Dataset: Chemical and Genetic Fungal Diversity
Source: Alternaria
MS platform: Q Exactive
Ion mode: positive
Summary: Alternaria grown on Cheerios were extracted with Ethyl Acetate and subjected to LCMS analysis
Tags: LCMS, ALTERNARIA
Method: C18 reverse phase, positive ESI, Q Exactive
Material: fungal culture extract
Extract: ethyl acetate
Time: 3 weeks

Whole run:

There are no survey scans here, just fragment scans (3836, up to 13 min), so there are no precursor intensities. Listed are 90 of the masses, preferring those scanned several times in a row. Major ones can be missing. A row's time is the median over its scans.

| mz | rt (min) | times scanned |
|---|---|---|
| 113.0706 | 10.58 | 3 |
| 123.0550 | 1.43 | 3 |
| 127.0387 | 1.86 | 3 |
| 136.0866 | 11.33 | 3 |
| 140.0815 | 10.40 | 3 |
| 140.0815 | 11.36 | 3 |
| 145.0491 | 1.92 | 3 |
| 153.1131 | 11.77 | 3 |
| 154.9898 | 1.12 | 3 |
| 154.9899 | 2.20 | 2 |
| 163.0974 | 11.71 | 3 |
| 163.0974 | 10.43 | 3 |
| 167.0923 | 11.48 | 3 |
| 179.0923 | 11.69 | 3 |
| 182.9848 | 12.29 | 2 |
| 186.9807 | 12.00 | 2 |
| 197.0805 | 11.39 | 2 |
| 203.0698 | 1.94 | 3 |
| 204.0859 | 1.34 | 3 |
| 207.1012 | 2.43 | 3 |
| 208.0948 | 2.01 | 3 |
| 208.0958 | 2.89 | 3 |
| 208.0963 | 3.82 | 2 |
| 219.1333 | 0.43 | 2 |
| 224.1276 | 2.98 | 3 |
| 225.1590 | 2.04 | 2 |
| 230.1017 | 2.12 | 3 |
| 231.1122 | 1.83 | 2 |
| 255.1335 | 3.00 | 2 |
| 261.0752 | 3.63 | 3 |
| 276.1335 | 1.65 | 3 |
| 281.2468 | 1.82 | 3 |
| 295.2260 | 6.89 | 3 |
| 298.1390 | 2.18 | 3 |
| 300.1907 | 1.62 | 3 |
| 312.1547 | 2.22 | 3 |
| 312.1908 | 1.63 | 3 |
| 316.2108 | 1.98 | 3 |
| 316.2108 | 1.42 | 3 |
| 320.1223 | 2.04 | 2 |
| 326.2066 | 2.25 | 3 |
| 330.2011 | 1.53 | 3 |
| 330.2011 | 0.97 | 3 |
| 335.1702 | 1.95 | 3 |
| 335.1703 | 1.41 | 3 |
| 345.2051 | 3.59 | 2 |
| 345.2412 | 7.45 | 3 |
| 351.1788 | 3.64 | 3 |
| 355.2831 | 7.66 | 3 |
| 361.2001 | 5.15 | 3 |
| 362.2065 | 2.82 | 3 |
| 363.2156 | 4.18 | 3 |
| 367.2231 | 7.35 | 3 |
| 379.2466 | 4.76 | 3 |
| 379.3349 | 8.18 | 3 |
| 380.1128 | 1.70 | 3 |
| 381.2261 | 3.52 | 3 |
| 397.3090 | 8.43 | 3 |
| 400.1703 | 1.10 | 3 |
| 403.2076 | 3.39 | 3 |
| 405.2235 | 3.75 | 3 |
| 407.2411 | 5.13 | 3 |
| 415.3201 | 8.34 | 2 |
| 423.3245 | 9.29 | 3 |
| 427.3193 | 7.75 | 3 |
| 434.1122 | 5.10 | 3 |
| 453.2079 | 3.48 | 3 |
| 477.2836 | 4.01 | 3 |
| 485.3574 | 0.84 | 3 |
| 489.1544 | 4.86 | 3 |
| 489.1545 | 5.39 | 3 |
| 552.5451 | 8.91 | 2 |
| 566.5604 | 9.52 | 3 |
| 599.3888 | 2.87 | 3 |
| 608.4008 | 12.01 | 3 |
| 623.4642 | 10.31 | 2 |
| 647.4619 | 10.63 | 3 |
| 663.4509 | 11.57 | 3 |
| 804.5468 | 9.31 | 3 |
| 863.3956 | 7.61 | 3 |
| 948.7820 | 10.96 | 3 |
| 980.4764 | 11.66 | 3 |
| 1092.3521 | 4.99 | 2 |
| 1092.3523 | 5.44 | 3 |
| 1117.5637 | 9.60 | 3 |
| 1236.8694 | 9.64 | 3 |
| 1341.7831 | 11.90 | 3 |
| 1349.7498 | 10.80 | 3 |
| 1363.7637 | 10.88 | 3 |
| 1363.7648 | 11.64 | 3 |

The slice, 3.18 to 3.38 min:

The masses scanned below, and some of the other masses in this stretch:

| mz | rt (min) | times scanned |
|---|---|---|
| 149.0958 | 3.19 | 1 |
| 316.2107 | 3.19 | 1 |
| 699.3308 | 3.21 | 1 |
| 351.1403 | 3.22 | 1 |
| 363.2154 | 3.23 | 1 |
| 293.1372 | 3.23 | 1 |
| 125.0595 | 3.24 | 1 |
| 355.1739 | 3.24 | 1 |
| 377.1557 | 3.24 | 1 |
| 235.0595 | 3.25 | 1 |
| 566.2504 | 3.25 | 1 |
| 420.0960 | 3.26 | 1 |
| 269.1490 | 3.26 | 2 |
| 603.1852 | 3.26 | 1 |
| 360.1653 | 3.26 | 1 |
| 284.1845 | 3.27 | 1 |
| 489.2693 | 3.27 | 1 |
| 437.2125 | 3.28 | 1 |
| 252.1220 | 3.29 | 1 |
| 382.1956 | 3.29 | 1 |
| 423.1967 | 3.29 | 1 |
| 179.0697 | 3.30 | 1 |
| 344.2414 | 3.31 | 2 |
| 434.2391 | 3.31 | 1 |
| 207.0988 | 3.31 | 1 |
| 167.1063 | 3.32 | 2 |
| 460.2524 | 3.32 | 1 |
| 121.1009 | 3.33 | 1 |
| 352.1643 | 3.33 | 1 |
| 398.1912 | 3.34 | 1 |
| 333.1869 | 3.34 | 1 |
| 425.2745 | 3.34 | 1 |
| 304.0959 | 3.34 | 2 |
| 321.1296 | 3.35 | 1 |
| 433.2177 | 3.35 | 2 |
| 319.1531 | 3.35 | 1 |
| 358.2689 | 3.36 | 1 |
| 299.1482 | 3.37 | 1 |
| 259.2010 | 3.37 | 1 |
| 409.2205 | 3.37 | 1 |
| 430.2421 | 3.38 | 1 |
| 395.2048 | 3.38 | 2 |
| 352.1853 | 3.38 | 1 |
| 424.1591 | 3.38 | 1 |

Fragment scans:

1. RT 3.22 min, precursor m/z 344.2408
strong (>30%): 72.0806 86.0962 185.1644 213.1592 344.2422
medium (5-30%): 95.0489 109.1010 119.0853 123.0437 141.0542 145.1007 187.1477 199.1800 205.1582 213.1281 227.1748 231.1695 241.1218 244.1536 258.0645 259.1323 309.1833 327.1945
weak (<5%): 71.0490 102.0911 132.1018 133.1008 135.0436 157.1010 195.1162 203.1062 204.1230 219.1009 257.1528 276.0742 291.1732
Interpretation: Low-mass fragments fit 145.1007 C11H13+, 141.0542 C7H9O3+, 123.0437 C7H7O2+, 119.0853 C9H11+, 109.1010 C8H13+, 95.0489 C6H7O+, 86.0962 C5H12N+, 72.0806 C4H10N+. Often a marker: 86.0962 (leucine or isoleucine immonium); isomers are possible.

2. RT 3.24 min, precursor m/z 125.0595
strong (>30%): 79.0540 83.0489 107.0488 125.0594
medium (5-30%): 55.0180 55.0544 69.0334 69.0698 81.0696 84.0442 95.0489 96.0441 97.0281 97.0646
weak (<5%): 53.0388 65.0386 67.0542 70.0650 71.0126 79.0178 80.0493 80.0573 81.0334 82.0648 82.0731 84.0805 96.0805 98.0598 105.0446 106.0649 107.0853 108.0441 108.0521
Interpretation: Composition C7H9O2+; not identified further. Estimated probability 1.00.
Annotated peaks: 53.0388: C4H5+ | 55.0180: C3H3O+ | 55.0544: C4H7+ | 67.0542: C5H7+ | 69.0334: C4H5O+ | 69.0698: C5H9+ | 79.0178: C5H3O+ | 79.0540: C6H7+ | 81.0696: C6H9+ | 83.0489: C5H7O+ | 95.0489: C6H7O+ | 97.0281: C5H5O2+ | 97.0646: C6H9O+ | 107.0488: C7H7O+ | 125.0594: precursor

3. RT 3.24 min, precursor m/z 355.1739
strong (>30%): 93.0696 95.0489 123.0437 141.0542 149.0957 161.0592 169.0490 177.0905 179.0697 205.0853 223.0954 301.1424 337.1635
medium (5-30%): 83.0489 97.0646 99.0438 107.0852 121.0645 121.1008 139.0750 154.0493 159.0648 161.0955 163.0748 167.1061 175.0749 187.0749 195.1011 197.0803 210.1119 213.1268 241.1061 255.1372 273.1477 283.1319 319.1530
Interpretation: Composition C18H27O7+; not identified further. Estimated probability 0.98.
Annotated peaks: 83.0489: C5H7O+ | 93.0696: C7H9+ | 95.0489: C6H7O+ | 97.0646: C6H9O+ | 99.0438: C5H7O2+ | 107.0852: C8H11+ | 121.0645: C8H9O+ | 121.1008: C9H13+ | 123.0437: C7H7O2+ | 139.0750: C8H11O2+ | 141.0542: C7H9O3+ | 149.0957: C10H13O+ | 159.0648: C7H11O4+ | 161.0592: C10H9O2+ | 161.0955: C11H13O+ | 163.0748: C10H11O2+ | 167.1061: C10H15O2+ | 169.0490: C8H9O4+ | 175.0749: C11H11O2+ | 177.0905: C11H13O2+ | 179.0697: C10H11O3+ | 187.0749: C12H11O2+ | 195.1011: C11H15O3+ | 197.0803: C10H13O4+ | 205.0853: C12H13O3+ | 213.1268: C15H17O+ | 223.0954: C12H15O4+ | 241.1061: C12H17O5+ | 255.1372: C17H19O2+ | 273.1477: C17H21O3+ | 283.1319: C18H19O3+ | 301.1424: C18H21O4+ | 319.1530: C18H23O5+ | 337.1635: C18H25O6+

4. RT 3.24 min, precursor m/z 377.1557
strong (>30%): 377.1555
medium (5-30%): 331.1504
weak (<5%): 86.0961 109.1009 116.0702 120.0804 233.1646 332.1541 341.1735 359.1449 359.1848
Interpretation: C18H26NaO7+; most likely C18H26O7 as [M+Na]+. No structure assigned. Estimated probability 0.86.
Annotated peaks: 331.1504: C17H24NaO5+ | 359.1449: C18H24NaO6+ | 377.1555: precursor

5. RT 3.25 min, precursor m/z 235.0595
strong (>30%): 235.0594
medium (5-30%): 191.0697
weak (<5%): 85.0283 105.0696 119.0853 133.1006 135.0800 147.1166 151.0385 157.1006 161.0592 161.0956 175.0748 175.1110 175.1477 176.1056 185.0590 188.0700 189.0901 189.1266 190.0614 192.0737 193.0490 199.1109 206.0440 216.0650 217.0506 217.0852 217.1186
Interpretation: C12H11O5+; most likely C12H10O5 as [M+H]+. No structure assigned. This scan alone may not settle the call. Estimated probability 0.87.
Annotated peaks: 85.0283: C4H5O2+ | 105.0696: C8H9+ | 119.0853: C9H11+ | 135.0800: C9H11O+ | 151.0385: C8H7O3+ | 161.0592: C10H9O2+ | 190.0614: C11H10O3+• | 191.0697: C11H11O3+ | 193.0490: C10H9O4+ | 235.0594: precursor

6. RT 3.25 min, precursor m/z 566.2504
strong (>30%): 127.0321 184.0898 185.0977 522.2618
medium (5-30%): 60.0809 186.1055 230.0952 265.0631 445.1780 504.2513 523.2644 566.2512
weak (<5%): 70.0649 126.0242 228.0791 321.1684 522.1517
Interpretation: Mass differences fit CO2 to 522.2618. Low-mass fragments fit 60.0809 C3H10N+.

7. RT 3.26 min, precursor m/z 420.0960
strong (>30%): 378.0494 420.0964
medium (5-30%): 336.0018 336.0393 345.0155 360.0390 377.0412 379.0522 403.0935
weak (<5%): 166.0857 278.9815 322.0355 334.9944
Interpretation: Reads as iron adduct ion (FeC18H24N2O6+). Estimated probability 0.83.

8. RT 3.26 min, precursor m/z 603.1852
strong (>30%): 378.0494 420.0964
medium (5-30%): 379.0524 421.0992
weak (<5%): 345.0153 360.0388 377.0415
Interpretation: Tentative formulas, best first: C31H33ClN2NaO7+, score 0.13.

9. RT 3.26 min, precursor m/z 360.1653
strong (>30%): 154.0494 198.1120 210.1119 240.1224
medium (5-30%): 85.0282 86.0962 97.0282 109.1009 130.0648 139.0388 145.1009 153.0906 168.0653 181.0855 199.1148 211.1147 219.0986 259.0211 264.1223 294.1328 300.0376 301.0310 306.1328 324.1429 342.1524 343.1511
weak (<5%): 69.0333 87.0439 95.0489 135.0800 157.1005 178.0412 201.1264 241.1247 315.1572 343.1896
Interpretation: C16H26NO8+; most likely C16H25NO8 as [M+H]+. No structure assigned. Estimated probability 0.98.
Annotated peaks: 85.0282: C4H5O2+ | 86.0962: C5H12N+ | 97.0282: C5H5O2+ | 109.1009: C8H13+ | 130.0648: C9H8N+ | 135.0800: C9H11O+ | 139.0388: C7H7O3+ | 145.1009: C11H13+ | 153.0906: C9H13O2+ | 154.0494: C7H8NO3+ | 168.0653: C8H10NO3+ | 181.0855: C10H13O3+ | 198.1120: C10H16NO3+ | 201.1264: C14H17O+ | 210.1119: C11H16NO3+ | 240.1224: C12H18NO4+ | 264.1223: C14H18NO4+ | 294.1328: C15H20NO5+ | 306.1328: C16H20NO5+ | 324.1429: C16H22NO6+

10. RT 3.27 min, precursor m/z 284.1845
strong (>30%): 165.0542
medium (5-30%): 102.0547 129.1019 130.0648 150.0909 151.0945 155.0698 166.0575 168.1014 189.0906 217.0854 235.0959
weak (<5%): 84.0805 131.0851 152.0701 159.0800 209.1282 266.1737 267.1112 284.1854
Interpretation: Composition C15H26NO4+; not identified further. This scan alone may not settle the call. Much of the strong signal is not assigned to this ion.

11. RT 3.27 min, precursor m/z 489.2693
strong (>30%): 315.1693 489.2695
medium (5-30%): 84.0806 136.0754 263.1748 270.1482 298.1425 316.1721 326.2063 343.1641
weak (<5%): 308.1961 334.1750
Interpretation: C25H37N4O6+; most likely C25H36N4O6 as [M+H]+. No structure assigned. Estimated probability 0.89.
Annotated peaks: 84.0806: C5H10N+ | 136.0754: C8H10NO+ | 263.1748: C15H23N2O2+ | 270.1482: C17H20NO2+ | 298.1425: C18H20NO3+ | 315.1693: C18H23N2O3+ | 326.2063: C16H28N3O4+ | 334.1750: C17H24N3O4+ | 343.1641: C19H23N2O4+ | 489.2695: precursor

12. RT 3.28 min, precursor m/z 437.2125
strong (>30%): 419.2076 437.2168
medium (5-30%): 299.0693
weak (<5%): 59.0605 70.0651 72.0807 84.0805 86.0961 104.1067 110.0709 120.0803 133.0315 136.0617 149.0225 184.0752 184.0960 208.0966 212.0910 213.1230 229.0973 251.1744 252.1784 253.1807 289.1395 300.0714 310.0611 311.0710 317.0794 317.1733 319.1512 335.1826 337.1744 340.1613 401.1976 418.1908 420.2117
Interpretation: Low-mass fragments fit 136.0617 C5H6N5+, 120.0803 C8H10N+, 86.0961 C5H12N+, 84.0805 C5H10N+, 72.0807 C4H10N+, 70.0651 C4H8N+.

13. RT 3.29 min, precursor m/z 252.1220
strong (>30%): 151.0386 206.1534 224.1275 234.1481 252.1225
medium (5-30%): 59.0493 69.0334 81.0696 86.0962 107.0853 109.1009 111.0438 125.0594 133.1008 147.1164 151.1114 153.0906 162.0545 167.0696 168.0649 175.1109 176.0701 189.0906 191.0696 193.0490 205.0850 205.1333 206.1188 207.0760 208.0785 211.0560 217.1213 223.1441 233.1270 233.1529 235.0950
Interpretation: Composition C13H18NO4+; not identified further. This scan alone may not settle the call.

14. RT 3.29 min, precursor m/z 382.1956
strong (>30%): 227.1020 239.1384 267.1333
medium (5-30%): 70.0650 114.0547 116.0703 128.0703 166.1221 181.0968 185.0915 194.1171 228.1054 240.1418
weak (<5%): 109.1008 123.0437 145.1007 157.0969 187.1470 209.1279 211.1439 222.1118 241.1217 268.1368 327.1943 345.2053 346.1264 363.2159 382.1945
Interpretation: Low-mass fragments fit 166.1221 C10H16NO+, 128.0703 C6H10NO2+, 116.0703 C5H10NO2+, 114.0547 C5H8NO2+, 70.0650 C4H8N+. Often a marker: 70.0650 (proline immonium); isomers are possible. Tentative formulas, best first: C18H28N3O6+, score 0.12.

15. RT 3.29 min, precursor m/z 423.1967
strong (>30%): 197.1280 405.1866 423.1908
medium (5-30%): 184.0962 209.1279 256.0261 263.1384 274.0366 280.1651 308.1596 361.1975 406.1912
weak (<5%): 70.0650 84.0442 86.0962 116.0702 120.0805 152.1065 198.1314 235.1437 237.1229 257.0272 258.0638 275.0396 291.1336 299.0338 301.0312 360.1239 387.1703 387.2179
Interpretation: Mass differences fit H2O to 405.1866. Low-mass fragments fit 86.0962 C5H12N+, 70.0650 C4H8N+.

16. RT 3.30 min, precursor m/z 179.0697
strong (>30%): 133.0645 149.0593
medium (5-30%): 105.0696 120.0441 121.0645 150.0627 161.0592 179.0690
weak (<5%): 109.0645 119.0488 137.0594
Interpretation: Composition C10H11O3+; not identified further. Estimated probability 1.00.
Annotated peaks: 105.0696: C8H9+ | 121.0645: C8H9O+ | 133.0645: C9H9O+ | 149.0593: C9H9O2+ | 161.0592: C10H9O2+ | 179.0690: precursor

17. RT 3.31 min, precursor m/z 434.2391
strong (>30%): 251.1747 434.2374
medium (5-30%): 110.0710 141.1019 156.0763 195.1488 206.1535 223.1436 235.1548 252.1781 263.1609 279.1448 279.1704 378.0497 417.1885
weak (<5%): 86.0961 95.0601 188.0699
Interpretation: Low-mass fragments fit 156.0763 C6H10N3O2+, 141.1019 C7H13N2O+, 110.0710 C5H8N3+. Tentative formulas, best first: C21H32N5O5+, score 0.22.

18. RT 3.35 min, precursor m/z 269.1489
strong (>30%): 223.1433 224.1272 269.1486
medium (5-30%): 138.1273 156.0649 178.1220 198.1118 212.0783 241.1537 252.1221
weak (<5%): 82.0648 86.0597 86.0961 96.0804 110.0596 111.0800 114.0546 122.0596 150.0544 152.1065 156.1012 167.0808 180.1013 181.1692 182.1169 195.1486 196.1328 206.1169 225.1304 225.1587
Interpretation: Tentative composition C13H21N2O4+. Estimated probability 0.77.
Annotated peaks: 82.0648: C5H8N+ | 86.0597: C4H8NO+ | 86.0961: C5H12N+ | 114.0546: C5H8NO2+ | 138.1273: C9H16N+ | 150.0544: C8H8NO2+ | 156.0649: C7H10NO3+ | 156.1012: C8H14NO2+ | 167.0808: C8H11N2O2+ | 178.1220: C11H16NO+ | 180.1013: C10H14NO2+ | 195.1486: C11H19N2O+ | 196.1328: C11H18NO2+ | 198.1118: C10H16NO3+ | 206.1169: C12H16NO2+ | 212.0783: C9H12N2O4+• | 223.1433: C12H19N2O2+ | 224.1272: C12H18NO3+ | 225.1587: C12H21N2O2+ | 241.1537: C12H21N2O3+ | 252.1221: C13H18NO4+ | 269.1486: precursor

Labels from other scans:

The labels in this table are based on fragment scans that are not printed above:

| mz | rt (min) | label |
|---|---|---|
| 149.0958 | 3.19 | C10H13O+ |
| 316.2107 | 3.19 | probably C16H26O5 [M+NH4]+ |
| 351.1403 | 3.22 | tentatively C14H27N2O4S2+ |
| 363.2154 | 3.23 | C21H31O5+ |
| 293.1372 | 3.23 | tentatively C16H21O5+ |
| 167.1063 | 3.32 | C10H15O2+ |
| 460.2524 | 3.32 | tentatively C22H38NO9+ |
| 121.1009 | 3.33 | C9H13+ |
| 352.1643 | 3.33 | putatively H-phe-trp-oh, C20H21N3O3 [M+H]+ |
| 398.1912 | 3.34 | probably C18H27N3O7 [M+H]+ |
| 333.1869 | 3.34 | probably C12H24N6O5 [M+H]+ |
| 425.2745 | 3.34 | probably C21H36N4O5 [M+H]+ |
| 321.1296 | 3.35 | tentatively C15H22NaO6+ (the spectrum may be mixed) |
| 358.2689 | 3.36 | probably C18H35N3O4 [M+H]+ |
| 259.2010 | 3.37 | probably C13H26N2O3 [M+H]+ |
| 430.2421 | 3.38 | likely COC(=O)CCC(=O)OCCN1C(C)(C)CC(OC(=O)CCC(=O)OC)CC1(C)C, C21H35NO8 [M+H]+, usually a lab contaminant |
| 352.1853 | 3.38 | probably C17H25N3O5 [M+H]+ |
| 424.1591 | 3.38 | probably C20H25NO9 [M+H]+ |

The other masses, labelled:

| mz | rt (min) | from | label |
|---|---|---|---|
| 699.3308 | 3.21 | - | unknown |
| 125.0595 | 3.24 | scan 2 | C7H9O2+ |
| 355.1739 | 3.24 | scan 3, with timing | probably [M+H]+ of the molecule that gives 377.1557 (C18H26O7) |
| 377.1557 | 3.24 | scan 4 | probably C18H26O7 [M+Na]+ |
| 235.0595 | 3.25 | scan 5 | probably C12H10O5 [M+H]+ |
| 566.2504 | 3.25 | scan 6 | unknown |
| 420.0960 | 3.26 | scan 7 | probably an iron adduct ion |
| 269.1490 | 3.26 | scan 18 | tentatively C13H21N2O4+ |
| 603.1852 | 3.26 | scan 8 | unknown |
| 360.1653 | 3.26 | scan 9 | probably C16H25NO8 [M+H]+ |
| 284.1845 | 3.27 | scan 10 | probably C15H26NO4+ (the spectrum may be mixed) |
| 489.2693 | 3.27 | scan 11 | probably C25H36N4O6 [M+H]+ |
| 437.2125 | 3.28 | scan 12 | unknown |
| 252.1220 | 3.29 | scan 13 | probably C13H18NO4+ |
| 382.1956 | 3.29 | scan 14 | unknown |
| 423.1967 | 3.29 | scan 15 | unknown |
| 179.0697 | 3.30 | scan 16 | C10H11O3+ |
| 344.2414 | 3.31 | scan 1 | unknown |
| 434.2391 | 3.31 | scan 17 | unknown |
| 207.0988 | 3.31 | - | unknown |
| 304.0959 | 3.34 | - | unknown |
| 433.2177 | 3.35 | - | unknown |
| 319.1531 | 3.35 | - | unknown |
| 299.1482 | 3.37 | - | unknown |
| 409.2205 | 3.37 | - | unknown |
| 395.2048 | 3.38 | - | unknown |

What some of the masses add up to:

- At 3.24 min, 2 masses probably come from one molecule, C18H26O7: 377.1557 [M+Na]+ and 355.1739 [M+H]+.